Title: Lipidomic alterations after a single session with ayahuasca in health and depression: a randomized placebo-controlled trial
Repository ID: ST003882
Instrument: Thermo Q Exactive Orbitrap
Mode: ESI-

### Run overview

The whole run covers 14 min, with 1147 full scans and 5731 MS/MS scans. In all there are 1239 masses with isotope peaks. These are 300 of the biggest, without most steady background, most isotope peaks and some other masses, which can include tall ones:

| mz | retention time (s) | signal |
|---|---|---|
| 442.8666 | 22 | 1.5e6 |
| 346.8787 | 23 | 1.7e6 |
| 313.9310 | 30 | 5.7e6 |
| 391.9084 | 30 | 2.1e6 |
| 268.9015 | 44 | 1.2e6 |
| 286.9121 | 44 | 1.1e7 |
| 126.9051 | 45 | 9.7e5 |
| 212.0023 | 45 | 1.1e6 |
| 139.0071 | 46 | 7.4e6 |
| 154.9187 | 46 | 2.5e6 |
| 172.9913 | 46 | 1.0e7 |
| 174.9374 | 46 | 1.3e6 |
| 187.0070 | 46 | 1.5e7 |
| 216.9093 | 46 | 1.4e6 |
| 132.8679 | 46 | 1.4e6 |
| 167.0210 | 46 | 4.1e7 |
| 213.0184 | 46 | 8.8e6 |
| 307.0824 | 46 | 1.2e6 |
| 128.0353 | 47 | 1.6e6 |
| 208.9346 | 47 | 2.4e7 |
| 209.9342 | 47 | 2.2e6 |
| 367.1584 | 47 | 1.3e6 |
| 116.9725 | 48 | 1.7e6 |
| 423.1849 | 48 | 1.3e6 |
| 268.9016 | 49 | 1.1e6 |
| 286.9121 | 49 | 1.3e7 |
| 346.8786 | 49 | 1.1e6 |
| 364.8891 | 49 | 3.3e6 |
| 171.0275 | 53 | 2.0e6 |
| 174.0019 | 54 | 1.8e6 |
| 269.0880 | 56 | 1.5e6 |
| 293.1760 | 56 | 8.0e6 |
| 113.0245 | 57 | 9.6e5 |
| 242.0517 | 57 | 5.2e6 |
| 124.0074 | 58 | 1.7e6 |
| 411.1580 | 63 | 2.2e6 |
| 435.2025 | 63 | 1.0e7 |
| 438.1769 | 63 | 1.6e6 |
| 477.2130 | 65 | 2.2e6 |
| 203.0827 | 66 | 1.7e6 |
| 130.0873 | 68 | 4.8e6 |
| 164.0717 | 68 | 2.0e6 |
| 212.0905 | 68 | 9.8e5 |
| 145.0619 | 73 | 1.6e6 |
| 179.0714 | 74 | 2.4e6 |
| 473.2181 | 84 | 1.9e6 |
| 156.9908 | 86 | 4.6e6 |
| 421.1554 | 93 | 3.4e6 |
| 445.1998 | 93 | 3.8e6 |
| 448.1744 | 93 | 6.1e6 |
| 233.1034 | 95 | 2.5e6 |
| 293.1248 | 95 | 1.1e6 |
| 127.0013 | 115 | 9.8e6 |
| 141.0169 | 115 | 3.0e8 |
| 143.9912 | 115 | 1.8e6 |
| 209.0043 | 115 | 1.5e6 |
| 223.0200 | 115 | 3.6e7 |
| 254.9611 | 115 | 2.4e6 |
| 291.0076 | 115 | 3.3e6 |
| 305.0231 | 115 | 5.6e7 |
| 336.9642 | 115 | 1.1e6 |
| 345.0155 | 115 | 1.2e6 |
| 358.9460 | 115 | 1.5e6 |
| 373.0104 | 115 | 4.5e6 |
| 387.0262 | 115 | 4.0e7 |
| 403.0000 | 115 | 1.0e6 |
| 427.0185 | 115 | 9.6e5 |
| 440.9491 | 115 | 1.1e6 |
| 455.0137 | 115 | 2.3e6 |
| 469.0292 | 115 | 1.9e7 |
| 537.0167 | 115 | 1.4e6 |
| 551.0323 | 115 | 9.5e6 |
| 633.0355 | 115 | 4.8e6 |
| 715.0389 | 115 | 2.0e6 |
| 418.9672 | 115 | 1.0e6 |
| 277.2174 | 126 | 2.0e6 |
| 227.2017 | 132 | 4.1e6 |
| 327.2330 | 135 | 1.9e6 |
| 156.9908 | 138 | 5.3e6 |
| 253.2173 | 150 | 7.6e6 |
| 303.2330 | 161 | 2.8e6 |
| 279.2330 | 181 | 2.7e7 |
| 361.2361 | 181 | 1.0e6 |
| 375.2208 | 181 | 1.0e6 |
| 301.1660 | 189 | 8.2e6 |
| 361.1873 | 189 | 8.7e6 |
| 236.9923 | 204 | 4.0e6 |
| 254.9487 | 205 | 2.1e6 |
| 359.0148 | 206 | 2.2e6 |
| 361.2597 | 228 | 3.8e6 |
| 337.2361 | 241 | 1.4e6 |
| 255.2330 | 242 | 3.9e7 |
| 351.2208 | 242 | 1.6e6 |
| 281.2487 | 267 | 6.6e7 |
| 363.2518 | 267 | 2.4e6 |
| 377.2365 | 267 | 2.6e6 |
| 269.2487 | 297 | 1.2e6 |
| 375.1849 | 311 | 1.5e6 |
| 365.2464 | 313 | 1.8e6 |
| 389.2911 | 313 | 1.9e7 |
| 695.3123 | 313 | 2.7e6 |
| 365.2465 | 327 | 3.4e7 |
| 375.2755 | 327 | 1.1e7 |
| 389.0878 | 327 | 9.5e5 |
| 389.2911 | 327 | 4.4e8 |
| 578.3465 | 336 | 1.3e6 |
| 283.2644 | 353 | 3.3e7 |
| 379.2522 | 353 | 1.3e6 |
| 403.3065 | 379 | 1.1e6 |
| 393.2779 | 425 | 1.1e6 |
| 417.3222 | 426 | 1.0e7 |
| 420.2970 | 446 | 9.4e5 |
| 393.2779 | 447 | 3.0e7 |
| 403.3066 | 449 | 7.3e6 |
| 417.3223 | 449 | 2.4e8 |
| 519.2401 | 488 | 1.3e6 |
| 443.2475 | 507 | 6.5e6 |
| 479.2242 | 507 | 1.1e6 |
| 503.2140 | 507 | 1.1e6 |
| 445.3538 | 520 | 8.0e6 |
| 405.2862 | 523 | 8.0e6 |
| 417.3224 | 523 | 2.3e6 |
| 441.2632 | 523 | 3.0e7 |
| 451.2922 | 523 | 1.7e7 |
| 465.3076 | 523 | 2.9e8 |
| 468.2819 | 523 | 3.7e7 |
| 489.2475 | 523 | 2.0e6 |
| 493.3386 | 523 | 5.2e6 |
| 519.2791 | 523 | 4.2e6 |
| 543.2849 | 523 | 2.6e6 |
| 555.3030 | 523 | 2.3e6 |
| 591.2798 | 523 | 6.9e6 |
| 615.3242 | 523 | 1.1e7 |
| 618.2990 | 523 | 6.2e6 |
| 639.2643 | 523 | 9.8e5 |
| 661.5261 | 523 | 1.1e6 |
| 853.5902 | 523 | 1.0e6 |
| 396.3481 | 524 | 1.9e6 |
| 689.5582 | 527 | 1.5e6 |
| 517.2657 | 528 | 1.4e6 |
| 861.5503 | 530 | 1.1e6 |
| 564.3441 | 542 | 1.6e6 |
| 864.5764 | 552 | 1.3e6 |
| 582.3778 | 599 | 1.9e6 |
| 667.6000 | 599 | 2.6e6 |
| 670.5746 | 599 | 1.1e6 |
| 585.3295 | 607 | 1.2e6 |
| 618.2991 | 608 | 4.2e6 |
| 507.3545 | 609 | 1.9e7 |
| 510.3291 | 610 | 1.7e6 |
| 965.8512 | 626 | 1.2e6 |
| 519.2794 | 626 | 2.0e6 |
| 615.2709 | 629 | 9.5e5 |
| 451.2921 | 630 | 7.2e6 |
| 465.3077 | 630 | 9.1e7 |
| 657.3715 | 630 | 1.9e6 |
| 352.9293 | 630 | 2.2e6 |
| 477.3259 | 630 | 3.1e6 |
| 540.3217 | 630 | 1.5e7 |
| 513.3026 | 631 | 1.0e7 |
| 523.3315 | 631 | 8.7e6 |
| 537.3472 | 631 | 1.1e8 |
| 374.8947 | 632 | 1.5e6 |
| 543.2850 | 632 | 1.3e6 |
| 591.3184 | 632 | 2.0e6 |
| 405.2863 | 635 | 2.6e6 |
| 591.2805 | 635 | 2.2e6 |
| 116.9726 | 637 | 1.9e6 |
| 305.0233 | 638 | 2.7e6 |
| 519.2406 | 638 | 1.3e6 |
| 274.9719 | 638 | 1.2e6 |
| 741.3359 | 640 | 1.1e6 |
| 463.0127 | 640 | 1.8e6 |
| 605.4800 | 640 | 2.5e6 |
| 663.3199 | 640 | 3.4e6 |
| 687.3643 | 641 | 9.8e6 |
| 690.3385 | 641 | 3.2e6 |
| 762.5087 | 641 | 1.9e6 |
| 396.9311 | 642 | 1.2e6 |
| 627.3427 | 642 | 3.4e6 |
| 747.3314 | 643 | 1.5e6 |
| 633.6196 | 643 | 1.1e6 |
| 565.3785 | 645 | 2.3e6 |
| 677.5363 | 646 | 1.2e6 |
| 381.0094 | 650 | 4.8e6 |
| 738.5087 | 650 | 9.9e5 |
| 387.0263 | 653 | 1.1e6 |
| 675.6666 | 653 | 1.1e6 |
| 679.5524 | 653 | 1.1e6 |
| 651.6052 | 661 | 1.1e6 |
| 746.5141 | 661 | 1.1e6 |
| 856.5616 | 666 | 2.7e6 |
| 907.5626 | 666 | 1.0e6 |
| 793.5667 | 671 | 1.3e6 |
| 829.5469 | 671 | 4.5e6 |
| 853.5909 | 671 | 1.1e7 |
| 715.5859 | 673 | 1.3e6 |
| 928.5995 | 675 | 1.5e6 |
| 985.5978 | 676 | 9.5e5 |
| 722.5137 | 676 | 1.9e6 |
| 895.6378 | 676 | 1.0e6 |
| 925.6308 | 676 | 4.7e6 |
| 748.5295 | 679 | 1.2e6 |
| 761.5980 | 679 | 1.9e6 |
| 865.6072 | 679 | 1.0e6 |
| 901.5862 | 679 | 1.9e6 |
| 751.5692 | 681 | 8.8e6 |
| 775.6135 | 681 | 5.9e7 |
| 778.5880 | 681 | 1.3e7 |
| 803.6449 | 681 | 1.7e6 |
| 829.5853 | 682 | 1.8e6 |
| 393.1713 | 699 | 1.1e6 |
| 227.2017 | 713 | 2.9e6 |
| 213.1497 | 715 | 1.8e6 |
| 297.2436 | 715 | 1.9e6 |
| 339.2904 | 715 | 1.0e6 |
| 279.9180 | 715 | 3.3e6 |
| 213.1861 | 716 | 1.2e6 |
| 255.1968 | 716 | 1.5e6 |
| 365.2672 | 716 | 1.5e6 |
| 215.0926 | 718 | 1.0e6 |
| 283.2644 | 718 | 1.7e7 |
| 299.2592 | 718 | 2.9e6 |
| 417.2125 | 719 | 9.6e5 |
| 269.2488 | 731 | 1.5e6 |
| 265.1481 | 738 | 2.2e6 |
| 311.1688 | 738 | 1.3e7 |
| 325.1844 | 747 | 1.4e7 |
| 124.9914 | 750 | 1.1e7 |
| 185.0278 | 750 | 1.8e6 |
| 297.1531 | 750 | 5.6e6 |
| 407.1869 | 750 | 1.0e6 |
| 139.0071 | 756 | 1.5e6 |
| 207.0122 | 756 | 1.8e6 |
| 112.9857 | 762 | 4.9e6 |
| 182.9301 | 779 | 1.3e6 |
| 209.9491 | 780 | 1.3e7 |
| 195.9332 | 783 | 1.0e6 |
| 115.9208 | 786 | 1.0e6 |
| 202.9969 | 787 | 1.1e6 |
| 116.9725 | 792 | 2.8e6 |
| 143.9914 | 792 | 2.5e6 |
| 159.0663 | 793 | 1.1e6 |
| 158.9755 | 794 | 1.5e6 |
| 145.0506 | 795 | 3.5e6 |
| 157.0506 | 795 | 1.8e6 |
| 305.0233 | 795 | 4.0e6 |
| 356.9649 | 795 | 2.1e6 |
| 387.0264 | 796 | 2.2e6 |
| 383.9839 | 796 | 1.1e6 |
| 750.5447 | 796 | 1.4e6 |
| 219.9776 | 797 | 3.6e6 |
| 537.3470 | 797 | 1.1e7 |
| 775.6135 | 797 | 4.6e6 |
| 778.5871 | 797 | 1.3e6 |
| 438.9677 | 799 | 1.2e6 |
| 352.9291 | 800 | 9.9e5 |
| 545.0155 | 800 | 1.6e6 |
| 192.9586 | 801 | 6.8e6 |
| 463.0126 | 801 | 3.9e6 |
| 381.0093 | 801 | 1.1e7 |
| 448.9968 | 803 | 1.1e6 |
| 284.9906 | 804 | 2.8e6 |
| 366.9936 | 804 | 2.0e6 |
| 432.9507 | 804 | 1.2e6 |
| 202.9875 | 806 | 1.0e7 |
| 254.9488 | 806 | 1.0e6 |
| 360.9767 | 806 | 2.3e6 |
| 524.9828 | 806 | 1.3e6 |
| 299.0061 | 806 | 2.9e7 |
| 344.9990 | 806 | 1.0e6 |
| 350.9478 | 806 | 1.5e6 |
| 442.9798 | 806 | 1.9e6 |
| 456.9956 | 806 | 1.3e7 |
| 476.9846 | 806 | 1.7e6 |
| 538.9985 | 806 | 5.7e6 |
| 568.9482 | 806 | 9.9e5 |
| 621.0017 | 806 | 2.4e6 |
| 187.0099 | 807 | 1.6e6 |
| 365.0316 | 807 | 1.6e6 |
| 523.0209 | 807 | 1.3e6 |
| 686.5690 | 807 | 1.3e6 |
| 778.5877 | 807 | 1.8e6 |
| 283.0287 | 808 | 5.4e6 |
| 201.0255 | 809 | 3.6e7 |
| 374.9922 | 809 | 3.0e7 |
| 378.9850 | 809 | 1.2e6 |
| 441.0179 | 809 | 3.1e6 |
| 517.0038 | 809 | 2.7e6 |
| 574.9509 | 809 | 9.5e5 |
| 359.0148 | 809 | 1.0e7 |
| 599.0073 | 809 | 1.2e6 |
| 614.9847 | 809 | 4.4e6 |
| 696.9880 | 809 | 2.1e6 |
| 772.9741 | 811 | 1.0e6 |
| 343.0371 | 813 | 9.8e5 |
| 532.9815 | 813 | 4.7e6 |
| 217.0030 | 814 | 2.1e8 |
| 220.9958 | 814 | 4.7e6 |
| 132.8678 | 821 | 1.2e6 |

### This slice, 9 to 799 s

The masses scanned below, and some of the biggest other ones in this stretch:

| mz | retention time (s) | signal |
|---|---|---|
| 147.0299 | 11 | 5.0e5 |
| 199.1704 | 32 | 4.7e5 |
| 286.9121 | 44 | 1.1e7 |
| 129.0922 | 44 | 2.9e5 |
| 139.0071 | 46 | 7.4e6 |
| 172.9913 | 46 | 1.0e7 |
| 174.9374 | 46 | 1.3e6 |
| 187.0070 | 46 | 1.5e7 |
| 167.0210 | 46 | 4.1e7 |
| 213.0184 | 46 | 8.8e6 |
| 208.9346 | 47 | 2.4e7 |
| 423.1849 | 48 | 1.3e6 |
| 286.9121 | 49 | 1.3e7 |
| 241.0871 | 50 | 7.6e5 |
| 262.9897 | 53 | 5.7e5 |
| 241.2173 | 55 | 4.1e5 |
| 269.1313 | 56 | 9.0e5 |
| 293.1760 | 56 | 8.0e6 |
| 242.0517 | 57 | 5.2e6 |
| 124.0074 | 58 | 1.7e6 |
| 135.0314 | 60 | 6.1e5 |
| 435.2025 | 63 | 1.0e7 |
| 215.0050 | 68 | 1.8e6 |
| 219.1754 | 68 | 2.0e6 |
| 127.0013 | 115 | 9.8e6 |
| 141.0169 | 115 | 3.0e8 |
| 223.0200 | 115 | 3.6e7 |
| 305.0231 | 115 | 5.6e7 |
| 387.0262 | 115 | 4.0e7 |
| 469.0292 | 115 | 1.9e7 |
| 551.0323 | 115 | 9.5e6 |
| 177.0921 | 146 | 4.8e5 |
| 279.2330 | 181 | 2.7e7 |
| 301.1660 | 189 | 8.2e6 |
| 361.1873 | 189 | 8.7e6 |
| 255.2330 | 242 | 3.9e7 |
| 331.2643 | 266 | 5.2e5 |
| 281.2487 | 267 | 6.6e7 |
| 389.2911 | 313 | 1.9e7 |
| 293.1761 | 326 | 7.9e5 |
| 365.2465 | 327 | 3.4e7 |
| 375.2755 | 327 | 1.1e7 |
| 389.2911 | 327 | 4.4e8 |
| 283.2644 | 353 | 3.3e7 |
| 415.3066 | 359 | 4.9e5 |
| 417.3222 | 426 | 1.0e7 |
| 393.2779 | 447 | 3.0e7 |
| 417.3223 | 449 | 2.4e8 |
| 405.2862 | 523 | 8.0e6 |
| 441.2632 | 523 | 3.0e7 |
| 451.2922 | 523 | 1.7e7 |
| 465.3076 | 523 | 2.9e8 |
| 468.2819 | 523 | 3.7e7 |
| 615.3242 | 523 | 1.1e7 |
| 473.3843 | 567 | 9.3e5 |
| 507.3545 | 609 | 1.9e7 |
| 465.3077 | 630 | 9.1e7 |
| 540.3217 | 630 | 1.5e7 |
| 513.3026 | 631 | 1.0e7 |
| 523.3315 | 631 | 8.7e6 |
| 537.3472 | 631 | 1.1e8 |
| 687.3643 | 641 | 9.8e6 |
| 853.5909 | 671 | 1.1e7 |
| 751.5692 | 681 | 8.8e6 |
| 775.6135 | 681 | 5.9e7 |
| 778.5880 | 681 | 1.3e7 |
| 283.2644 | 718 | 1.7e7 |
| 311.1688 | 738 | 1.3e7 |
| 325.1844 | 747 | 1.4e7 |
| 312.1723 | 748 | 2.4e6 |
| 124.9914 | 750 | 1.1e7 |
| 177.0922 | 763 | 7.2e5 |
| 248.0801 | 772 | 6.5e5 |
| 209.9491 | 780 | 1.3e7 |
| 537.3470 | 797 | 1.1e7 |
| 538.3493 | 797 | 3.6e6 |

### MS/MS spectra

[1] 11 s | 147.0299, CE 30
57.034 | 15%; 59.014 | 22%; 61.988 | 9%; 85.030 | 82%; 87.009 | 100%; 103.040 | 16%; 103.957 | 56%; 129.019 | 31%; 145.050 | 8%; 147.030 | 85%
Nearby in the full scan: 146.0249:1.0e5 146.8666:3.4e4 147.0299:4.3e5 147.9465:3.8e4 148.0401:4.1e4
The ion is C5H7O5-. Likely class: Fatty Acyls.
Fragment ions: 147.030 = C5H7O5- (precursor); 129.019 = C5H5O4- (H2O lost); 103.040 = C4H7O3- (CO2 lost); 87.009 = C3H3O3- (C2H4O2 lost); 85.030 = C4H5O2- (CH2O3 lost); 59.014 = C2H3O2- (C3H4O3 lost); 57.034 = C3H5O- (C2H2O4 lost)

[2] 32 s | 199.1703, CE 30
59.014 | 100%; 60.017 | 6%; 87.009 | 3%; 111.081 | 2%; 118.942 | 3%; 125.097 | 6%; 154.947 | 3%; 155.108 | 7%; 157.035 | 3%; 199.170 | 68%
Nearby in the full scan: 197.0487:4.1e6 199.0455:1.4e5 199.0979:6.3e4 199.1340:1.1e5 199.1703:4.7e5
Likely formula C12H24O2 ([M-H]-, ion C12H23O2-).
Fragment ions: 199.170 = C12H23O2- (precursor); 155.108 = C9H15O2- (C3H8 lost); 125.097 = C8H13O- (C4H10O lost); 59.014 = C2H3O2-
Structure candidates for C12H24O2 [M-H]-, most likely first: 0.29 Decyl acetate, CCCCCCCCCCOC(C)=O; 0.05 Methyl undecanoate, CCCCCCCCCCC(=O)OC; 0.04 Ethyl decanoate, CCCCCCCCCC(=O)OCC; 0.03 Octyl isobutyrate, CCCCCCCCOC(=O)C(C)C; 0.59 something else

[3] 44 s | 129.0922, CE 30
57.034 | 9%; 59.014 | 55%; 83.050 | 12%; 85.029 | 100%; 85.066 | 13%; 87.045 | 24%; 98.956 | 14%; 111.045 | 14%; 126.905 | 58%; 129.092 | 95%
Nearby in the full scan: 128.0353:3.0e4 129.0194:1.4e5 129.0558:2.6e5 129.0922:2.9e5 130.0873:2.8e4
Likely formula C7H14O2 ([M-H]-, ion C7H13O2-). Likely class: Fatty Acyls.
Fragment ions: 129.092 = C7H13O2- (precursor); 87.045 = C4H7O2- (C3H6 lost); 85.066 = C5H9O- (C2H4O lost); 85.029 = C4H5O2- (C3H8 lost); 83.050 = C5H7O- (C2H6O lost); 59.014 = C2H3O2- (C5H10 lost); 57.034 = C3H5O- (C4H8O lost)
Structure candidates for C7H14O2 [M-H]-, most likely first: 0.06 Heptanoate, CCCCCCC(=O)O; 0.05 5-methylhexanoic acid, CC(C)CCCC(=O)O; 0.03 alpha-ethyl valeric acid, CCCC(CC)C(=O)O; 0.86 something else

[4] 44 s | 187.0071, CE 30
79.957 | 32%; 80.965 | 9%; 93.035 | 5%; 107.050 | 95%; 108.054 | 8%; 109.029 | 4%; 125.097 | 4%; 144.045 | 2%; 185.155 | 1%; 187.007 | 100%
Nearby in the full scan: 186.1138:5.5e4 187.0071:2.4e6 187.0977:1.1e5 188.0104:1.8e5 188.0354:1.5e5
The ion is C7H7O4S-. Likely class: Organic sulfuric acids and derivatives.
Fragment ions: 187.007 = C7H7O4S- (precursor); 107.050 = C7H7O- (SO3 lost); 93.035 = C6H5O- (CH2O3S lost); 80.965 = HO3S-

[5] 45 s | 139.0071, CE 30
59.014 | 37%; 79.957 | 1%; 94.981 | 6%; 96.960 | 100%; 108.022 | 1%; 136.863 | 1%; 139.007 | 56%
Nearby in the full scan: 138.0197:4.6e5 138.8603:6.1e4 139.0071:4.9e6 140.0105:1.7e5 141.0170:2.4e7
The ion is C3H7O4S-.
Fragment ions: 139.007 = C3H7O4S- (precursor); 96.960 = HO4S- (C3H6 lost); 94.981 = CH3O3S- (C2H4O lost); 59.014 = C2H3O2- (CH4O2S lost)

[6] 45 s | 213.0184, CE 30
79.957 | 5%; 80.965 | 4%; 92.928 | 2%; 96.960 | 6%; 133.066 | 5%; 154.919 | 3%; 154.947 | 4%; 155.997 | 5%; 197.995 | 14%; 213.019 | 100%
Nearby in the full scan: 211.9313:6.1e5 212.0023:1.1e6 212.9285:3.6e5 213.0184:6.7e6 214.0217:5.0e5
[M-H]- of C7H7ClN4O2; best candidate, uncertain: 8-chlorotheophylline, Cn1c(=O)c2[nH]c(Cl)nc2n(C)c1=O.

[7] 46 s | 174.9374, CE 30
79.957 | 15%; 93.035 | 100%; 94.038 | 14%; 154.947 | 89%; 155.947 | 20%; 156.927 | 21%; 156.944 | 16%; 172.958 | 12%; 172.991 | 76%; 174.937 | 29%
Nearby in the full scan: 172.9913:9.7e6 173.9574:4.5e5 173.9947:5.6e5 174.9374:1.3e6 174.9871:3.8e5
Neutral losses: H2O to 156.927.

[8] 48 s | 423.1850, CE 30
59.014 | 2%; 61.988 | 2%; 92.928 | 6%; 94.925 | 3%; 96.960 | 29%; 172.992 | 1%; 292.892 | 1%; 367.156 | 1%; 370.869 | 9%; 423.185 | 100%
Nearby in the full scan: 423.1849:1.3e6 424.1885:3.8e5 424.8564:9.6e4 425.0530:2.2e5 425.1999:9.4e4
Tentative composition C22H31O6S-.
Fragment ions: 423.185 = C22H31O6S- (precursor); 96.960 = HO4S-; 59.014 = C2H3O2-

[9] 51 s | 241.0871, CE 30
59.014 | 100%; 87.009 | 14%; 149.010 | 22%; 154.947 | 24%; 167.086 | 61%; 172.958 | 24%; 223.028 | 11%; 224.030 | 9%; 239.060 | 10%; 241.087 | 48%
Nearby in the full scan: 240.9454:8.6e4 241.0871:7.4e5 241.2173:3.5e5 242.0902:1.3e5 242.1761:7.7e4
The ion is C15H13O3-.
Fragment ions: 241.087 = C15H13O3- (precursor); 167.086 = C13H11- (C2H2O3 lost); 87.009 = C3H3O3-; 59.014 = C2H3O2-

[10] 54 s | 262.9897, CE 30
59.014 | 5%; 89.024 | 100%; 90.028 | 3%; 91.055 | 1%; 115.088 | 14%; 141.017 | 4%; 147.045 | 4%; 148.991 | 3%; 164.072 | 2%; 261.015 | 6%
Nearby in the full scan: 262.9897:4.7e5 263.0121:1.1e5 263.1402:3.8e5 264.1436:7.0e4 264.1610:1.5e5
Fragments with one fitting formula: 59.014 C2H3O2-. Ranked ion formulas (unconfirmed): C8H8ClN2O4S-, score 0.30. The spectrum may be mixed.

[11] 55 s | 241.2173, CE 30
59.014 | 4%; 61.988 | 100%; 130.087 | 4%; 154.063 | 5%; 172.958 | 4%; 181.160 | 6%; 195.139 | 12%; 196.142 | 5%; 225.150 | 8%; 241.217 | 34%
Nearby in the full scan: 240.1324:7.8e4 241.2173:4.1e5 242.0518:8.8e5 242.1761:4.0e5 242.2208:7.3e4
Tentative composition C15H29O2-. Much of the strong signal is not assigned to this ion.

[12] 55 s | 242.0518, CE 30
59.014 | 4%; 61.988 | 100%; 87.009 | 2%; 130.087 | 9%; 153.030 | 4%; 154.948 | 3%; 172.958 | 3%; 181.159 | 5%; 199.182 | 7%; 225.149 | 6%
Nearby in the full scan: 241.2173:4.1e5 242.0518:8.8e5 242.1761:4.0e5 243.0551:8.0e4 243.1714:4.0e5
Tentative composition C6H12NO9-. This spectrum alone may not be enough to confirm it.

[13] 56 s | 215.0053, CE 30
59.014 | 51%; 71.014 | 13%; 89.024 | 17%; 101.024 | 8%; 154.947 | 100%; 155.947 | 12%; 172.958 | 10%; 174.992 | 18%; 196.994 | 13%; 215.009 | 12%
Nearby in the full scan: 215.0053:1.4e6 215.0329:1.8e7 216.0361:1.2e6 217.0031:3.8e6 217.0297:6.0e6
Ranked ion formulas (unconfirmed): C5H11O5S2-, score 0.82. The first would be C5H12O5S2 as [M-H]-. If C5H11O5S2-: assigned product ions: 172.958 C2H5O5S2-, 154.947 C2H3O4S2-, 101.024 C4H5O3-, 89.024 C3H5O3-, 71.014 C3H3O2-, 59.014 C2H3O2-. The spectrum may be mixed.

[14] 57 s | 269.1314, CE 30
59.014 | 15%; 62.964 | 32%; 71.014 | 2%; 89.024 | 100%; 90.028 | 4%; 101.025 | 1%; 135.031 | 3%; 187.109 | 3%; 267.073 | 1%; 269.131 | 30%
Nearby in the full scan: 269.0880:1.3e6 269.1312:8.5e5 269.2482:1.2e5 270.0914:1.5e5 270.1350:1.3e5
Fragments with one fitting formula: 59.014 C2H3O2-. Ranked ion formulas (unconfirmed): C14H22O3P-, score 0.93. The first would be C14H23O3P as [M-H]-. The spectrum may be mixed.

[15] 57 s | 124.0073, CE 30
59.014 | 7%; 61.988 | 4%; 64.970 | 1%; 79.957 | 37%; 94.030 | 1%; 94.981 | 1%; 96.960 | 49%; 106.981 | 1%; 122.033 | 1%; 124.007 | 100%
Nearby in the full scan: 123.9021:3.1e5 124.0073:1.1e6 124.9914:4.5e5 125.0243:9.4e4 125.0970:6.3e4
The ion is C2H6NO3S-.

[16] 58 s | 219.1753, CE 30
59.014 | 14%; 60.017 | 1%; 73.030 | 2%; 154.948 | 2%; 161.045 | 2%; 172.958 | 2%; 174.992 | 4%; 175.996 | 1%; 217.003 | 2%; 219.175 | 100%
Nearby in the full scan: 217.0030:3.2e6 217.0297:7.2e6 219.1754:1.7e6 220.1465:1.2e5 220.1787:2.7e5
No annotation.

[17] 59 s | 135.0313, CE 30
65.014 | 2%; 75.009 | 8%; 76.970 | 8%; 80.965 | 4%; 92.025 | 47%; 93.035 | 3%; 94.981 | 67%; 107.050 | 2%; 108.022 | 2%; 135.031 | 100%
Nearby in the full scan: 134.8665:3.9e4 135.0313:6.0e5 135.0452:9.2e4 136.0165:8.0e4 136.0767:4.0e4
The ion is C5H3N4O-.

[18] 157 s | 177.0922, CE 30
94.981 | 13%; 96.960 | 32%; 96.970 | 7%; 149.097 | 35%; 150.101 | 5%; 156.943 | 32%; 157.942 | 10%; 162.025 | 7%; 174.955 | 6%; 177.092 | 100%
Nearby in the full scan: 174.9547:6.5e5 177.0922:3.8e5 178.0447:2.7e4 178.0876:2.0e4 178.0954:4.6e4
Likely formula C11H14O2 ([M-H]-, ion C11H13O2-).

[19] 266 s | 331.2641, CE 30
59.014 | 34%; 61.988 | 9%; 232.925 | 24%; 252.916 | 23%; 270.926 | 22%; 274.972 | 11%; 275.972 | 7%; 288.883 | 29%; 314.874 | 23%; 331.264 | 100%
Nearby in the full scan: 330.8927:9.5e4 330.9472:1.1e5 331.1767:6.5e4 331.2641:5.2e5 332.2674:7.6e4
Tentative composition C22H35O2-.

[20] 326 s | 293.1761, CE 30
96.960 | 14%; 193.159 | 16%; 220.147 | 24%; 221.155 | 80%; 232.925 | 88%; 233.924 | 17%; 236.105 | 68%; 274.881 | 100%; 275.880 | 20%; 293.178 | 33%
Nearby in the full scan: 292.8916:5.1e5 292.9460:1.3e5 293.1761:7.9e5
Tentative composition C17H25O4-. This spectrum alone may not be enough to confirm it. Much of the strong signal is not assigned to this ion.

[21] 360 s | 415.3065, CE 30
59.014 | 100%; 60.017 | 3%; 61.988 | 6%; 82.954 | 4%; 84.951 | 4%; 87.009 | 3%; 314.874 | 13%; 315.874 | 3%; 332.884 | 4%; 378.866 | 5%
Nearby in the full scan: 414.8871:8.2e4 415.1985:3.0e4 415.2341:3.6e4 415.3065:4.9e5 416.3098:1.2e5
Tentative composition C23H43O6-.
Fragment ions: 59.014 = C2H3O2-

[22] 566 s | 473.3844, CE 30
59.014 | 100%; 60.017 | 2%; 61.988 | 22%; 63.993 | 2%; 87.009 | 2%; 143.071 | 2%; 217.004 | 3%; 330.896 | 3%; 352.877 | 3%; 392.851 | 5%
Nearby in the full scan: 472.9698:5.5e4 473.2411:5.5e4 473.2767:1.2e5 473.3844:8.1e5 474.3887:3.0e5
Fragments with one fitting formula: 59.014 C2H3O2-. Ranked ion formulas (unconfirmed): C27H53O6-, score 0.85.

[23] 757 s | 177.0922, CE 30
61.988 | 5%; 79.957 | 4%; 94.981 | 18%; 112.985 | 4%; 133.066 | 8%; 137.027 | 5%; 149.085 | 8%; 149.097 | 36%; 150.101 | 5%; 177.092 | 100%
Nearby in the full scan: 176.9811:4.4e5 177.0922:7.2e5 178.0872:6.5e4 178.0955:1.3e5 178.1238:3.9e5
The ion is C11H13O2-.

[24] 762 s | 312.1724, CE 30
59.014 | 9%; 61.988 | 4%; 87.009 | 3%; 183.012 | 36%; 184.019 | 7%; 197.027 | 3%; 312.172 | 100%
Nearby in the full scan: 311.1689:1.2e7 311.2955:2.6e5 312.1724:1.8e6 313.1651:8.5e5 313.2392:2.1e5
The ion is C17H27O3S-. Likely class: Benzene and substituted derivatives. What was isolated is the M+1 isotope of that ion.

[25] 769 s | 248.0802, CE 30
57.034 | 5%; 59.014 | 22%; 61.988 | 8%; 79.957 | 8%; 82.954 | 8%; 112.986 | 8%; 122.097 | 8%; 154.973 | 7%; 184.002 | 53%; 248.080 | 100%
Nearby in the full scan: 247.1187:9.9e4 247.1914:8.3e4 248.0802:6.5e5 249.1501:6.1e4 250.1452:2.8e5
Fragments with one fitting formula: 59.014 C2H3O2-, 57.034 C3H5O-.

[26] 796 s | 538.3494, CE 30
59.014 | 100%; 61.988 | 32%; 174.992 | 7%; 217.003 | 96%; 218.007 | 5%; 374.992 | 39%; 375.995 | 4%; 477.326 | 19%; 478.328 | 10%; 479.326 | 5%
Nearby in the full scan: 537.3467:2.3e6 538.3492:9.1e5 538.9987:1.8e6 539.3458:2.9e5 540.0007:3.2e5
Fragments with one fitting formula: 59.014 C2H3O2-. The spectrum may be mixed.

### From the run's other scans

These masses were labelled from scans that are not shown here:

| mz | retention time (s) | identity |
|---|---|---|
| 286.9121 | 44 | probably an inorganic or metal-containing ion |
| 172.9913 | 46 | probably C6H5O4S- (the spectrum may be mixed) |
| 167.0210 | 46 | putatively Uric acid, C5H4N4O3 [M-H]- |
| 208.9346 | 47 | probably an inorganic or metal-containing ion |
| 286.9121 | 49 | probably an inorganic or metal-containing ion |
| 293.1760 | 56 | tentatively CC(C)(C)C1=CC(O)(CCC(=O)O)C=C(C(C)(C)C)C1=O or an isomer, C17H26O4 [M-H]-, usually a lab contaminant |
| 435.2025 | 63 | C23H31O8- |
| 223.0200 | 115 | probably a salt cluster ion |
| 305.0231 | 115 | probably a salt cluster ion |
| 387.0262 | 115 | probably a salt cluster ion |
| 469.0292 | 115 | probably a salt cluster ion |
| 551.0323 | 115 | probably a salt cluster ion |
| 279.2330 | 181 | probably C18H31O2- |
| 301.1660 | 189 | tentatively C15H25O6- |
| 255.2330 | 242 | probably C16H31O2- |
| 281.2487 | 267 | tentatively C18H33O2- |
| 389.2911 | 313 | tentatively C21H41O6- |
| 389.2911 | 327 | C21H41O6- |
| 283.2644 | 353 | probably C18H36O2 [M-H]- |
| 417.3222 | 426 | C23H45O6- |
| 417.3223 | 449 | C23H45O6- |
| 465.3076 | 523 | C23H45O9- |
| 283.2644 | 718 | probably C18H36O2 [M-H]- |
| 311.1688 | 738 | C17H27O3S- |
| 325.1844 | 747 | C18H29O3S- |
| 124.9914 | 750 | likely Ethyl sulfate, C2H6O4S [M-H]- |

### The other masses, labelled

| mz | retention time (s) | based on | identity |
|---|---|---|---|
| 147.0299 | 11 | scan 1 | C5H7O5- |
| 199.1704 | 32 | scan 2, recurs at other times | probably C12H24O2 [M-H]- (perhaps background, or a peak's tail) |
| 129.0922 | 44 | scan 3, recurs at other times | probably C7H14O2 [M-H]- (perhaps background, or a peak's tail) |
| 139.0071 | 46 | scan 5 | C3H7O4S- |
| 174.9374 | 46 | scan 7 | not assigned |
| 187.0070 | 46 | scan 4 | C7H7O4S- |
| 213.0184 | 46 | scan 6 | tentatively 8-chlorotheophylline, C7H7ClN4O2 [M-H]- |
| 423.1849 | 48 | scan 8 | tentatively C22H31O6S- |
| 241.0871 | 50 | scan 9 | C15H13O3- |
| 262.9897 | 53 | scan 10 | not assigned |
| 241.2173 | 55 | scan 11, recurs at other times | tentatively C15H29O2- (the spectrum may be mixed) (perhaps background, or a peak's tail) |
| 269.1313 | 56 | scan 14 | not assigned |
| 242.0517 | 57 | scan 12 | tentatively C6H12NO9- |
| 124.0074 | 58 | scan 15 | probably C2H6NO3S- |
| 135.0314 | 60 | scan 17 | probably C5H3N4O- |
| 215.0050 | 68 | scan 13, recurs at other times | not assigned (perhaps background, or a peak's tail) |
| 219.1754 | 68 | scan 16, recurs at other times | not assigned (perhaps background, or a peak's tail) |
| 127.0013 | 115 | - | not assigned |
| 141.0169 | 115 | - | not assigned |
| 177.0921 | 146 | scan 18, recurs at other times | probably C11H14O2 [M-H]- (perhaps background, or a peak's tail) |
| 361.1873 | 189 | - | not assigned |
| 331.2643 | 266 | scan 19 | tentatively C22H35O2- |
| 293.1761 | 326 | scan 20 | tentatively C17H25O4- (the spectrum may be mixed) |
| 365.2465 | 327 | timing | probably [M+Cl]- of the molecule that gives 389.2911 (C19H38O4) |
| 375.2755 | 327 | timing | probably [M+HCOO]- of the molecule that gives 389.2911 (C19H38O4) |
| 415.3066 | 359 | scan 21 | tentatively C23H43O6- |
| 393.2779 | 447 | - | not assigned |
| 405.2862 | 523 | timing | probably [M-H]- of the molecule that gives 465.3076 (C21H42O7) |
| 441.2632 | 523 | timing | probably [M+Cl]- of the molecule that gives 465.3076 (C21H42O7) |
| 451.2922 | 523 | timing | probably [M+HCOO]- of the molecule that gives 465.3076 (C21H42O7) |
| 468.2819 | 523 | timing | probably [M+NO3]- of the molecule that gives 465.3076 (C21H42O7) |
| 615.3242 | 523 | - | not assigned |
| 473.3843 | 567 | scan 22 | not assigned |
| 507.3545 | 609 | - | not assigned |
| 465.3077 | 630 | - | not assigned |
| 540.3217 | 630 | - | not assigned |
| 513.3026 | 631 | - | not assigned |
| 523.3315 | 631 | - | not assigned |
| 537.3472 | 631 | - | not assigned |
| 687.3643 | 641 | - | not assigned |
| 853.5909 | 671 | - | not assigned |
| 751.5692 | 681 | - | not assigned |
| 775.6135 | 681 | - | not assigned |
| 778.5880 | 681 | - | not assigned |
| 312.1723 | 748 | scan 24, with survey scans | probably an isotope peak of 311.1688 |
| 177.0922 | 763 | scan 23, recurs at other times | probably C11H13O2- (perhaps background, or a peak's tail) |
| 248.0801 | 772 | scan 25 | not assigned |
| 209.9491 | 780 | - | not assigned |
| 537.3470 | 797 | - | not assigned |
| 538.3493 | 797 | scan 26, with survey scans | probably an isotope peak of 537.3470 |

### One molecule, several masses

- At 327 s, 3 masses probably come from one molecule, C19H38O4: 389.2911 [M+CH3COO]-, 375.2755 [M+HCOO]- and 365.2465 [M+Cl]-.
- At 523 s, 5 masses probably come from one molecule, C21H42O7: 465.3076 [M+CH3COO]-, 405.2862 [M-H]-, 451.2922 [M+HCOO]-, 441.2632 [M+Cl]- and 468.2819 [M+NO3]-.